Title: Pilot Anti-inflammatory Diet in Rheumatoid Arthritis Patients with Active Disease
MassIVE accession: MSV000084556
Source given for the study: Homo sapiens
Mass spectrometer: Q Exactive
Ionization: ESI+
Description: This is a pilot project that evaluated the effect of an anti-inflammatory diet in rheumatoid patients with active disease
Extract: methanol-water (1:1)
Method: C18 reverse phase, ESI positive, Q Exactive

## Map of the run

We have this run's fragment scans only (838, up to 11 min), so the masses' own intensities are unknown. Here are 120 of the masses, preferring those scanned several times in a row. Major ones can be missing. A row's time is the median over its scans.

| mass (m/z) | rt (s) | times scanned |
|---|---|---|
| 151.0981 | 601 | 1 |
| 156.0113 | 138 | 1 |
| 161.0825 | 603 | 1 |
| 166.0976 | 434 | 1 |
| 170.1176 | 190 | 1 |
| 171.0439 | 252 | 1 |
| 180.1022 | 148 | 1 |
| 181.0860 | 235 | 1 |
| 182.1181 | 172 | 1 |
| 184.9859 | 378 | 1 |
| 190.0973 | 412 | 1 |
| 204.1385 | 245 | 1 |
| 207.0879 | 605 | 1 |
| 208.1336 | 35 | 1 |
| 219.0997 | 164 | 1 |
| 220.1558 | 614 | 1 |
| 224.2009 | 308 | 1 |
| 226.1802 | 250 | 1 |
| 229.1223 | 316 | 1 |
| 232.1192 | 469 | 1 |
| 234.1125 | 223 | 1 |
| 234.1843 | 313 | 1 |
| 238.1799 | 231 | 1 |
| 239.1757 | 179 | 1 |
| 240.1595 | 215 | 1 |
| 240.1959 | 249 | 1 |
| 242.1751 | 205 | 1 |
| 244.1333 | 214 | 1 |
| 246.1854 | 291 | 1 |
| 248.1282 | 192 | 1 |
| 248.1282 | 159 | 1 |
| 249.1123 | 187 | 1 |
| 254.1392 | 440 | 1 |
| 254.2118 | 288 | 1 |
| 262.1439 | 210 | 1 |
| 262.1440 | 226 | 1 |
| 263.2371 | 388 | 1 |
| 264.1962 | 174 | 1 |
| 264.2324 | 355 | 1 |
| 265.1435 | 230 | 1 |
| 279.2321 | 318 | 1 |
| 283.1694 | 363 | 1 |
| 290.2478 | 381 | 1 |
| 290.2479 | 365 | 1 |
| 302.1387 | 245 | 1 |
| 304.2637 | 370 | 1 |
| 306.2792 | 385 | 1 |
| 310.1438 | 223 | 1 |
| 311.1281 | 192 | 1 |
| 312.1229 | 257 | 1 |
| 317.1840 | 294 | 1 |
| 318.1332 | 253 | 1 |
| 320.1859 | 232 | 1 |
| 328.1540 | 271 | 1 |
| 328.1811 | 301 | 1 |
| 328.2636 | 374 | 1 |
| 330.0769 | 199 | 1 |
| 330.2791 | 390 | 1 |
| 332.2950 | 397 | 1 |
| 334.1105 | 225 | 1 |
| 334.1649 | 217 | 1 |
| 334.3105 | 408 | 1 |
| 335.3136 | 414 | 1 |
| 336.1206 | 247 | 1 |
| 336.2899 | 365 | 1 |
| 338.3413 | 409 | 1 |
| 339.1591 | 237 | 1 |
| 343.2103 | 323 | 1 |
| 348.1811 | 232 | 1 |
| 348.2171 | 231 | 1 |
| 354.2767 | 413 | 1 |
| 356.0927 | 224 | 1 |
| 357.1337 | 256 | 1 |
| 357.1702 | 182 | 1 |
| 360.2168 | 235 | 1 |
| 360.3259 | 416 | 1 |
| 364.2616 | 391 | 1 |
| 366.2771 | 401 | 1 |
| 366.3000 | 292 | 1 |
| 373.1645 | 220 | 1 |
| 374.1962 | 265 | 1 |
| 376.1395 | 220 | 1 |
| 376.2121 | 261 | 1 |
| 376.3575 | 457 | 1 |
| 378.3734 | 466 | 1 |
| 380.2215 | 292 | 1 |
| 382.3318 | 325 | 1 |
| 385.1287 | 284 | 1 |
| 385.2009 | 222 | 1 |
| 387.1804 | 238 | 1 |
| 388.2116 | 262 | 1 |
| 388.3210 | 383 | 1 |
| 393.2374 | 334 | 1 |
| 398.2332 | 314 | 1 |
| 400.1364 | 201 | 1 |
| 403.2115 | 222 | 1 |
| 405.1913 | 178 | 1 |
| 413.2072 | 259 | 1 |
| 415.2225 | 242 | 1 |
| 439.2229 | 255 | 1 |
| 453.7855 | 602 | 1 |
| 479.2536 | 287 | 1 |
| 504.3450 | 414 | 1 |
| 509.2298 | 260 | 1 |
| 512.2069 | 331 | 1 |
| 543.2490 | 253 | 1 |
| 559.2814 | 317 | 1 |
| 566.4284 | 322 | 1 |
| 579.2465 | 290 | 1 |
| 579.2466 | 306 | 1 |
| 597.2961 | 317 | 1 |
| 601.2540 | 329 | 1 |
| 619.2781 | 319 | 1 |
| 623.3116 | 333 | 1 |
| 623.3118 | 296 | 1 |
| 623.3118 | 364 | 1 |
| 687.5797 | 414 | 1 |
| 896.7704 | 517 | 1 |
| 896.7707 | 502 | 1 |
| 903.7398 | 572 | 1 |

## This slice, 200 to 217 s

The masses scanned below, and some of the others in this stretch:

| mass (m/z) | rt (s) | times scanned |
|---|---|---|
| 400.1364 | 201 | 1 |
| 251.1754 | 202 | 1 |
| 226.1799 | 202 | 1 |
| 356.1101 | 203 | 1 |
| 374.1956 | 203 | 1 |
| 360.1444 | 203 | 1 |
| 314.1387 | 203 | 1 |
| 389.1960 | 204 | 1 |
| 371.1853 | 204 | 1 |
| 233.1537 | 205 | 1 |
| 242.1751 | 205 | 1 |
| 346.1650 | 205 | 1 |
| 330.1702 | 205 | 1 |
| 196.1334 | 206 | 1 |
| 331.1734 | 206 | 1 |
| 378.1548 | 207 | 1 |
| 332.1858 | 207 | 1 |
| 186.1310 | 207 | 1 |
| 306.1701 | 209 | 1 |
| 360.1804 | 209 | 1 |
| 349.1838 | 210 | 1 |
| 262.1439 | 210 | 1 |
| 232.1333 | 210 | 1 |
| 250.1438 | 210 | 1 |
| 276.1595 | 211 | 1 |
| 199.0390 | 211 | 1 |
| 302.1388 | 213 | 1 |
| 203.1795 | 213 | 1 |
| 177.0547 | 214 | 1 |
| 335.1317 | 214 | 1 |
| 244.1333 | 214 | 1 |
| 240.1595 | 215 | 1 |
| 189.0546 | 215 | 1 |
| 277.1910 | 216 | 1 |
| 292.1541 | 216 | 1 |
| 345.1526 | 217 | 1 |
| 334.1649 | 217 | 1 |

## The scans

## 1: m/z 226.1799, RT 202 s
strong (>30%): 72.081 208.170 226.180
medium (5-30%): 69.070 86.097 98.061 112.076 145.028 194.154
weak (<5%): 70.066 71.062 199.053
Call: Ion formula C13H24NO2+; adduct and structure open. Estimated probability 0.94.
Peak formulas, by exact mass: 69.070 C5H9+; 70.066 C4H8N+; 72.081 C4H10N+; 86.097 C5H12N+; 98.061 C5H8NO+; 112.076 C6H10NO+; 194.154 C12H20NO+ (loss of CH4O); 208.170 C13H22NO+ (loss of H2O); 226.180 C13H24NO2+ (precursor)

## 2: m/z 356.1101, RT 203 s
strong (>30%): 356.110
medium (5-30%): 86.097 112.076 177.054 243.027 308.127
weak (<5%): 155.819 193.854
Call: Candidate ion formulas, none certain: C12H23NO9P+ 0.29. Low-mass fragments fit 112.076 C6H10NO+, 86.097 C5H12N+.

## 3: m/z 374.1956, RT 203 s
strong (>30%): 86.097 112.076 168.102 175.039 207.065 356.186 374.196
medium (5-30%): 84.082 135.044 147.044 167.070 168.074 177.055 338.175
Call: Ion formula probably C21H28NO5+. Estimated probability 0.84.
Peak formulas, by exact mass: 84.082 C5H10N+; 86.097 C5H12N+; 112.076 C6H10NO+; 135.044 C8H7O2+; 147.044 C9H7O2+; 167.070 C9H11O3+; 168.102 C9H14NO2+; 175.039 C10H7O3+; 177.055 C10H9O3+; 207.065 C11H11O4+; 338.175 C21H24NO3+ (loss of 2 H2O); 356.186 C21H26NO4+ (loss of H2O); 374.196 C21H28NO5+ (precursor)

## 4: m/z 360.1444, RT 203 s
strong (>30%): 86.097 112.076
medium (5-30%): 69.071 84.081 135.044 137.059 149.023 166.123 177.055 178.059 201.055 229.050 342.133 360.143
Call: Ion formula probably C19H22NO6+. Estimated probability 0.88.
Possible structures for C19H21NO6 [M+H]+ (probability): COC(=O)C=CC(=O)Oc1ccc(CC(=O)C(=O)N2CCCCC2)cc1, p=12%; other, p=88%
Peak formulas, by exact mass: 69.071 C5H9+; 84.081 C5H10N+; 86.097 C5H12N+; 112.076 C6H10NO+; 135.044 C8H7O2+; 137.059 C8H9O2+; 149.023 C8H5O3+; 166.123 C10H16NO+; 177.055 C10H9O3+; 201.055 C12H9O3+; 229.050 C13H9O4+; 360.143 C19H22NO6+ (precursor)

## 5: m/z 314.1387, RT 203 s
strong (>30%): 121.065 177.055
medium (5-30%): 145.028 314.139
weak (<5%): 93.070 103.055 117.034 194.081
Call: Neutral formula C18H19NO4 ([M+H]+); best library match feruloyltyramine, SMILES COc1cc(C=CC(=O)NCCc2ccc(O)cc2)ccc1O. (Benzenoids > Phenols).
Peak formulas, by exact mass: 93.070 C7H9+; 103.055 C8H7+; 117.034 C8H5O+; 121.065 C8H9O+ from *CCc1ccc(O)cc1; 145.028 C9H5O2+; 177.055 C10H9O3+ feruloyl acylium; 194.081 C10H12NO3+ from *NC(=O)C=Cc1ccc(O)c(OC)c1; 314.139 C18H20NO4+ (precursor)

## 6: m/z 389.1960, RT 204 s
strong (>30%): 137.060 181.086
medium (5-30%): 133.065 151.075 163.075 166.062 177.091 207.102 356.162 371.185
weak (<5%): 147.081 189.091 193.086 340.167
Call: C22H29O6+; most likely C22H28O6 as [M+H]+. No structure assigned. Estimated probability 0.75.
Possible structures for C22H28O6 [M+H]+ (probability): COc1cc(CC2COCC2Cc2cc(OC)c(OC)c(OC)c2)ccc1O, p=33%; other, p=67%
Peak formulas, by exact mass: 133.065 C9H9O+; 137.060 C8H9O2+; 151.075 C9H11O2+; 163.075 C10H11O2+; 177.091 C11H13O2+; 181.086 C10H13O3+; 189.091 C12H13O2+; 193.086 C11H13O3+; 207.102 C12H15O3+; 356.162 C21H24O5+•; 371.185 C22H27O5+ (loss of H2O)

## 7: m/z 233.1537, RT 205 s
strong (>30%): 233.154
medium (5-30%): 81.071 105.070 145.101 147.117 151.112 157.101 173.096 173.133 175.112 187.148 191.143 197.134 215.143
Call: Ion formula C15H21O2+; adduct and structure open. Estimated probability 1.00.
Peak formulas, by exact mass: 81.071 C6H9+; 105.070 C8H9+; 145.101 C11H13+ (loss of C4H8O2); 147.117 C11H15+ (loss of C4H6O2); 151.112 C10H15O+ (loss of C5H6O); 157.101 C12H13+ (loss of C3H8O2); 173.096 C12H13O+ (loss of C3H8O); 173.133 C13H17+ (loss of C2H4O2); 175.112 C12H15O+ (loss of C3H6O); 187.148 C14H19+ (loss of CH2O2); 191.143 C13H19O+ (loss of C2H2O); 197.134 C15H17+ (loss of 2 H2O); 215.143 C15H19O+ (loss of H2O); 233.154 C15H21O2+ (precursor)

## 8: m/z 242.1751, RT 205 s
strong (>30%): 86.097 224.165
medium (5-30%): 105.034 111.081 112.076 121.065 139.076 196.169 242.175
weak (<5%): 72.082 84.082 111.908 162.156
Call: C13H24NO3+; most likely C13H23NO3 as [M+H]+. No structure assigned. Estimated probability 0.96.
Possible structures for C13H23NO3 [M+H]+ (probability): O=C(O)CCCCCCC(=O)N1CCCCC1 (in silico), p=19%; other, p=81%
Peak formulas, by exact mass: 84.082 C5H10N+; 86.097 C5H12N+; 105.034 C7H5O+; 111.081 C7H11O+; 112.076 C6H10NO+; 121.065 C8H9O+; 139.076 C8H11O2+; 196.169 C12H22NO+ (loss of CH2O2); 224.165 C13H22NO2+ (loss of H2O); 242.175 C13H24NO3+ (precursor)

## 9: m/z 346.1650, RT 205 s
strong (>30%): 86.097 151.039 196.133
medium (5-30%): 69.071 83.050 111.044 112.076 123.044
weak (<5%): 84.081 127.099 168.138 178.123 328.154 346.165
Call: C19H24NO5+; most likely C19H23NO5 as [M+H]+. No structure assigned. Estimated probability 0.86.
Possible structures for C19H23NO5 [M+H]+ (probability): O=C(C=CC=CC(O)C(O)c1ccc2c(c1)OCO2)N1CCCCC1 (in silico), p=17%; other, p=83%
Peak formulas, by exact mass: 69.071 C5H9+; 83.050 C5H7O+; 84.081 C5H10N+; 86.097 C5H12N+; 111.044 C6H7O2+; 112.076 C6H10NO+; 123.044 C7H7O2+; 151.039 C8H7O3+; 196.133 C11H18NO2+; 346.165 C19H24NO5+ (precursor)

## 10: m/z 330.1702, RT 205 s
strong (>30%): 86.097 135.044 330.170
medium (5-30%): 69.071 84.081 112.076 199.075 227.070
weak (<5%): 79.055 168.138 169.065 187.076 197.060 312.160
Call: Level 3: related to the [M+H]+ ion of piperettine, O=C(CCCCC=Cc1ccc2c(c1)OCO2)N1CCCCC1, with +O -H2 (+13.9793 Da). Likely C19H23NO4, observed as [M+H]+. Probably CH2 oxidized to a carbonyl; the site is not known. The scaffold is a hypothesis.
Peak formulas, by exact mass: 84.081 C5H10N+; 86.097 C5H12N+; 112.076 C6H10NO+; 135.044 C8H7O2+; 187.076 C12H11O2+; 227.070 C14H11O3+; 330.170 C19H24NO4+ (precursor)

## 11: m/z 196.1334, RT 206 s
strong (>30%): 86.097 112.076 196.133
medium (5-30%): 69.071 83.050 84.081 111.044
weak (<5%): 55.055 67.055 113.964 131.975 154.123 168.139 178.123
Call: Ion formula C11H18NO2+; adduct and structure open. Estimated probability 0.98.
Peak formulas, by exact mass: 69.071 C5H9+; 83.050 C5H7O+; 84.081 C5H10N+; 86.097 C5H12N+; 111.044 C6H7O2+ (loss of C5H11N); 112.076 C6H10NO+ (loss of C5H8O); 196.133 C11H18NO2+ (precursor)

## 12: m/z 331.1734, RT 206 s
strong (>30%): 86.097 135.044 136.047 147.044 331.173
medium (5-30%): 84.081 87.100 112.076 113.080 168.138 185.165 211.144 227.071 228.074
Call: C19H24NO4+; most likely C19H23NO4 as [M+H]+. No structure assigned. Estimated probability 0.88. Class: Benzodioxoles. The selected precursor is its M+1 isotope peak.

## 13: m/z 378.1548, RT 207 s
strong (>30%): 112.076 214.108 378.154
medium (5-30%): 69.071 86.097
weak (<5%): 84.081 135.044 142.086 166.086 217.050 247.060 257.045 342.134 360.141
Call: Ion formula probably C19H24NO7+. This ion alone may not settle the call. Estimated probability 0.82.
Peak formulas, by exact mass: 69.071 C5H9+; 86.097 C5H12N+; 112.076 C6H10NO+; 166.086 C9H12NO2+; 214.108 C10H16NO4+; 378.154 C19H24NO7+ (precursor)

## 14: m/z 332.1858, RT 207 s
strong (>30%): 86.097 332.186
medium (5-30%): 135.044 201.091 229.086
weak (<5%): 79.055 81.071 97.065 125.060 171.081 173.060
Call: Ion formula C19H26NO4+; adduct and structure open. Estimated probability 0.99. Class: Benzodioxoles.
Peak formulas, by exact mass: 79.055 C6H7+; 86.097 C5H12N+; 135.044 C8H7O2+; 201.091 C13H13O2+; 229.086 C14H13O3+; 332.186 C19H26NO4+ (precursor)

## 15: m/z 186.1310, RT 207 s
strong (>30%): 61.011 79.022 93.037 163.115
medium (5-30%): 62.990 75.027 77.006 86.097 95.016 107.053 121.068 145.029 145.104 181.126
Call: Low-mass fragments fit 86.097 C5H12N+.

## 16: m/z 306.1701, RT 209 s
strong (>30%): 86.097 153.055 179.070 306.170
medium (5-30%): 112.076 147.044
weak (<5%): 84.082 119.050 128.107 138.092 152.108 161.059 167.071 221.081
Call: Ion formula C17H24NO4+; adduct and structure open. Estimated probability 0.96.
Possible structures (probability): COc1cc(CCC(O)CC(=O)N2CCCCC2)cc(O)c1O as [M+H-H2O]+ (in silico), p=7%; COc1cc(CCC=CC(=O)N2CCCCC2)cc(O)c1O as [M+H]+ (in silico), p=4%; other, p=89%
Peak formulas, by exact mass: 86.097 C5H12N+; 112.076 C6H10NO+; 147.044 C9H7O2+; 153.055 C8H9O3+; 179.070 C10H11O3+; 221.081 C12H13O4+ (loss of C5H11N); 306.170 C17H24NO4+ (precursor)

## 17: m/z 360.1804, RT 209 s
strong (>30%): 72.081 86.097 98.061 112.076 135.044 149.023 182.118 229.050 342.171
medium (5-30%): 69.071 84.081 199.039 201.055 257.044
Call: C20H26NO5+; most likely C20H25NO5 as [M+H]+. No structure assigned. Estimated probability 0.92.
Peak formulas, by exact mass: 69.071 C5H9+; 72.081 C4H10N+; 84.081 C5H10N+; 86.097 C5H12N+; 98.061 C5H8NO+; 112.076 C6H10NO+; 135.044 C8H7O2+; 149.023 C8H5O3+; 182.118 C10H16NO2+; 199.039 C12H7O3+; 201.055 C12H9O3+; 229.050 C13H9O4+; 342.171 C20H24NO4+ (loss of H2O)

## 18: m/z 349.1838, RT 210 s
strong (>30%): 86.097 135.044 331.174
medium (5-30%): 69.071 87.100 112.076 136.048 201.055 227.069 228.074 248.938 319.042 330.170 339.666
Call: [M+H]+ of C18H22F2N4O; best candidate, uncertain: OC(CCCN1CCN(c2ncc(F)cn2)CC1)c1ccc(F)cc1. Estimated probability 0.67.
Possible structures for C18H22F2N4O [M+H]+ (probability): OC(CCCN1CCN(c2ncc(F)cn2)CC1)c1ccc(F)cc1, p=67%; other, p=33%
Peak formulas, by exact mass: 69.071 C5H9+; 86.097 C5H12N+; 112.076 C6H10NO+; 331.174 C18H21F2N4+ (loss of H2O)

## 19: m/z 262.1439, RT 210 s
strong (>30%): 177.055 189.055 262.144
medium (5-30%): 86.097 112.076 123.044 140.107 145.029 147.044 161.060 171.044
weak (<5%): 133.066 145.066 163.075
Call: Ion formula C15H20NO3+; adduct and structure open. Estimated probability 1.00.
Peak formulas, by exact mass: 86.097 C5H12N+; 112.076 C6H10NO+; 123.044 C7H7O2+; 133.066 C9H9O+; 140.107 C8H14NO+; 145.029 C9H5O2+; 145.066 C10H9O+; 147.044 C9H7O2+; 161.060 C10H9O2+; 163.075 C10H11O2+ (loss of C5H9NO); 177.055 C10H9O3+ (loss of C5H11N); 189.055 C11H9O3+ (loss of C4H11N); 262.144 C15H20NO3+ (precursor)

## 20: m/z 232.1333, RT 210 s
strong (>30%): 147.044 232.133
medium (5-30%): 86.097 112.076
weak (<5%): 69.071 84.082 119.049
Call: [M+H]+ of C14H17NO2; best candidate, uncertain: 3-(4-hydroxyphenyl)-1-piperidin-1-ylprop-2-en-1-one, O=C(C=Cc1ccc(O)cc1)N1CCCCC1. Estimated probability 0.57. Class: Cinnamic acids and derivatives.
Possible structures for C14H17NO2 [M+H]+ (probability): 3-(4-hydroxyphenyl)-1-piperidin-1-ylprop-2-en-1-one, O=C(C=Cc1ccc(O)cc1)N1CCCCC1, p=57%; other, p=43%
Peak formulas, by exact mass: 86.097 C5H12N+; 112.076 C6H10NO+; 147.044 C9H7O2+ (loss of C5H11N); 232.133 C14H18NO2+ (precursor)

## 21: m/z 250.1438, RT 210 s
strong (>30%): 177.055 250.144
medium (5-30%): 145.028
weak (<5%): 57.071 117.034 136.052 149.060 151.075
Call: Ion formula C14H20NO3+; adduct and structure open. Estimated probability 1.00. Class: Cinnamic acids and derivatives.
Peak formulas, by exact mass: 177.055 C10H9O3+ (loss of C4H11N); 250.144 C14H20NO3+ (precursor)

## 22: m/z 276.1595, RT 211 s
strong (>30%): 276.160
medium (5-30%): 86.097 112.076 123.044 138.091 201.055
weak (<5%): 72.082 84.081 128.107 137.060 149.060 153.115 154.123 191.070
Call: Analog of Piperanine (O=C(C=CCCc1ccc2c(c1)OCO2)N1CCCCC1); mass difference -12.0000, -C. That gives C16H21NO3 ([M+H]+). The link is tentative.
Peak formulas, by exact mass: 72.082 C4H10N+; 84.081 C5H10N+; 86.097 C5H12N+; 112.076 C6H10NO+; 123.044 C7H7O2+; 128.107 C7H14NO+; 138.091 C8H12NO+; 149.060 C9H9O2+; 154.123 C9H16NO+; 191.070 C11H11O3+ (loss of C5H11N); 276.160 C16H22NO3+ (precursor)

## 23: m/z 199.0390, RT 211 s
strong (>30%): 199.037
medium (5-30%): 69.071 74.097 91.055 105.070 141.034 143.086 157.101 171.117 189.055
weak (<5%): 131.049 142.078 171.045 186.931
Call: Losses from the precursor: CO to 171.045. Low-mass fragments fit 91.055 C7H7+.

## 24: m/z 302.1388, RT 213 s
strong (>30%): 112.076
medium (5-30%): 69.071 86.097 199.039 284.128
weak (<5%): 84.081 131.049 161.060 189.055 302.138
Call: Level 3: C17H19NO4 | [M+H]+ | O=C(C1OC1C=Cc1ccc2c(c1)OCO2)N1CCCCC1 or isomer. (Organoheterocyclic compounds > Benzodioxoles).
Peak formulas, by exact mass: 84.081 C5H10N+; 86.097 C5H12N+; 112.076 C6H10NO+; 131.049 C9H7O+; 161.060 C10H9O2+; 189.055 C11H9O3+; 199.039 C12H7O3+; 284.128 C17H18NO3+ (loss of H2O); 302.138 C17H20NO4+ (precursor)

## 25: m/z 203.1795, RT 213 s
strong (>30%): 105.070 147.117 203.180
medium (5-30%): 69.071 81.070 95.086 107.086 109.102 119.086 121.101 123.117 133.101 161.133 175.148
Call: Ion formula C15H23+; adduct and structure open. Estimated probability 1.00.
Peak formulas, by exact mass: 69.071 C5H9+; 81.070 C6H9+; 95.086 C7H11+; 105.070 C8H9+ (loss of C7H14); 107.086 C8H11+ (loss of C7H12); 109.102 C8H13+ (loss of C7H10); 119.086 C9H11+ (loss of C6H12); 121.101 C9H13+ (loss of C6H10); 123.117 C9H15+ (loss of C6H8); 133.101 C10H13+ (loss of C5H10); 147.117 C11H15+ (loss of C4H8); 161.133 C12H17+ (loss of C3H6); 175.148 C13H19+ (loss of C2H4); 203.180 C15H23+ (precursor)

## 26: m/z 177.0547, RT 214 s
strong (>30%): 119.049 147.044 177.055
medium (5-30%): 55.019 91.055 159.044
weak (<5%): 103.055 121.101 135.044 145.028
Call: Ion formula C10H9O3+; adduct and structure open. Estimated probability 1.00.
Peak formulas, by exact mass: 55.019 C3H3O+; 91.055 C7H7+ (loss of C3H2O3); 119.049 C8H7O+ (loss of C2H2O2); 147.044 C9H7O2+ (loss of CH2O); 159.044 C10H7O2+ (loss of H2O); 177.055 C10H9O3+ (precursor)

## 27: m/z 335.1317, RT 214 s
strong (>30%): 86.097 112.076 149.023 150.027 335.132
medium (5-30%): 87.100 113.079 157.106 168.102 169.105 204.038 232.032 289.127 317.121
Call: Losses from the precursor: H2O to 317.121. Low-mass fragments fit 112.076 C6H10NO+, 86.097 C5H12N+.

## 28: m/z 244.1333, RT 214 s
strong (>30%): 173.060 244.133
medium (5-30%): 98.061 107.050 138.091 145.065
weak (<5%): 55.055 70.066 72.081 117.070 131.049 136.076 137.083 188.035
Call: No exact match. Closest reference: Piperlotine A, COc1ccc(C=CC(=O)N2CCCC2)cc1 ([M+H]+ 232.1332), shifted by +12.0000 (+C). Formula C15H17NO2, [M+H]+. The formula is firmer than the structure.
Peak formulas, by exact mass: 55.055 C4H7+; 70.066 C4H8N+; 72.081 C4H10N+; 98.061 C5H8NO+; 107.050 C7H7O+; 117.070 C9H9+; 136.076 C8H10NO+; 145.065 C10H9O+ (loss of C5H9NO); 173.060 C11H9O2+ (loss of C4H9N); 244.133 C15H18NO2+ (precursor)

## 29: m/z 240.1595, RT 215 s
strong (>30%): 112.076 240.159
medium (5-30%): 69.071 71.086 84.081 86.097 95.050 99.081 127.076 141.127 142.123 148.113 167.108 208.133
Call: Ion formula C13H22NO3+; adduct and structure open. Estimated probability 0.96.
Peak formulas, by exact mass: 69.071 C5H9+; 71.086 C5H11+; 84.081 C5H10N+; 86.097 C5H12N+; 95.050 C6H7O+; 99.081 C6H11O+; 112.076 C6H10NO+; 127.076 C7H11O2+; 141.127 C9H17O+ (loss of C4H5NO2); 142.123 C8H16NO+ (loss of C5H6O2); 148.113 C10H14N+ (loss of C3H8O3); 240.159 C13H22NO3+ (precursor)

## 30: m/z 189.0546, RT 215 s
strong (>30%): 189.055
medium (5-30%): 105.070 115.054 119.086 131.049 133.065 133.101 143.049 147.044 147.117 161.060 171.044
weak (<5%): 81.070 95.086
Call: C11H9O3+; most likely C11H8O3 as [M+H]+. No structure assigned. Estimated probability 0.80.
Possible structures for C11H8O3 [M+H]+ (probability): 7-Methyljuglone, Cc1cc(O)c2c(c1)C(=O)C=CC2=O, p=25%; 7-ethenyl-8-hydroxychromen-2-one, C=Cc1ccc2ccc(=O)oc2c1O, p=3%; other, p=72%
Peak formulas, by exact mass: 105.070 C8H9+ (loss of C3O3); 115.054 C9H7+ (loss of C2H2O3); 131.049 C9H7O+ (loss of C2H2O2); 133.065 C9H9O+ (loss of C2O2); 143.049 C10H7O+ (loss of CH2O2); 147.044 C9H7O2+ (loss of C2H2O); 161.060 C10H9O2+ (loss of CO); 171.044 C11H7O2+ (loss of H2O); 189.055 C11H9O3+ (precursor)

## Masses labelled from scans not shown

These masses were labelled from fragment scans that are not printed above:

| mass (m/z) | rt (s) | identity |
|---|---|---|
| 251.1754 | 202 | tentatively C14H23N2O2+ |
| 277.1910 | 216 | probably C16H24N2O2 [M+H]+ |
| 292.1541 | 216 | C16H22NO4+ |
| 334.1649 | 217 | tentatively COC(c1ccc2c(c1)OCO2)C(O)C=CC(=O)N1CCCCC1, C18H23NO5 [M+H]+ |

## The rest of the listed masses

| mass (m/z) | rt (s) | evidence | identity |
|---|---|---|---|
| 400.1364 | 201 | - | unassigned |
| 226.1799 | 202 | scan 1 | C13H24NO2+ |
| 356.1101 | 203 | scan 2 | unassigned |
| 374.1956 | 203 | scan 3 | tentatively C21H28NO5+ |
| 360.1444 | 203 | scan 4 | tentatively C19H22NO6+ |
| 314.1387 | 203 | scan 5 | putatively feruloyltyramine, C18H19NO4 [M+H]+ |
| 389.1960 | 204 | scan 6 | probably C22H28O6 [M+H]+ |
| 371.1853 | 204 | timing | probably [M+H-H2O]+ of the molecule that gives 389.1960 (C22H28O6) |
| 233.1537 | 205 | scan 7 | C15H21O2+ |
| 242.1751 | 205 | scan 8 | probably C13H23NO3 [M+H]+ |
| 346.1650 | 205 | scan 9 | probably C19H23NO5 [M+H]+ |
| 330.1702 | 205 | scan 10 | probably C19H23NO4 [M+H]+ |
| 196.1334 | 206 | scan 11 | C11H18NO2+ |
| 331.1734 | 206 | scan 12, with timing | probably [M+H-H2O]+ of the molecule that gives 349.1838 (tentatively OC(CCCN1CCN(c2ncc(F)cn2)CC1)c1ccc(F)cc1) |
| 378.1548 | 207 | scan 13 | tentatively C19H24NO7+ |
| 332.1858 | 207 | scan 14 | C19H26NO4+ |
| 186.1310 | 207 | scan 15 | unassigned |
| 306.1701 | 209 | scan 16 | C17H24NO4+ |
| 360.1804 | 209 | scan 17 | probably C20H25NO5 [M+H]+ |
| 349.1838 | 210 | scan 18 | tentatively OC(CCCN1CCN(c2ncc(F)cn2)CC1)c1ccc(F)cc1, C18H22F2N4O [M+H]+ |
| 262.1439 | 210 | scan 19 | C15H20NO3+ |
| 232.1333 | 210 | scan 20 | tentatively 3-(4-hydroxyphenyl)-1-piperidin-1-ylprop-2-en-1-one, C14H17NO2 [M+H]+ |
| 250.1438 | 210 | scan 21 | C14H20NO3+ |
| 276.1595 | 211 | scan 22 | probably C16H21NO3 [M+H]+ |
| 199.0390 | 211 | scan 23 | unassigned |
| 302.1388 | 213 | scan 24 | tentatively O=C(C1OC1C=Cc1ccc2c(c1)OCO2)N1CCCCC1 or an isomer, C17H19NO4 [M+H]+ |
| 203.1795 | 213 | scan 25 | C15H23+ |
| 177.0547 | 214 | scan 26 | C10H9O3+ |
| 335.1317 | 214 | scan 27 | unassigned |
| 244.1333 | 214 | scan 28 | probably C15H17NO2 [M+H]+ |
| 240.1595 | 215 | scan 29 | C13H22NO3+ |
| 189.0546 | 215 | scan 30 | probably C11H8O3 [M+H]+ |
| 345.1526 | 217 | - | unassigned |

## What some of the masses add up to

- At 204 s, 2 masses probably come from one molecule, C22H28O6: 389.1960 [M+H]+ and 371.1853 [M+H-H2O]+.
- At 210 s, 2 masses probably come from one molecule, tentatively OC(CCCN1CCN(c2ncc(F)cn2)CC1)c1ccc(F)cc1 (C18H22F2N4O): 349.1838 [M+H]+ and 331.1734 [M+H-H2O]+.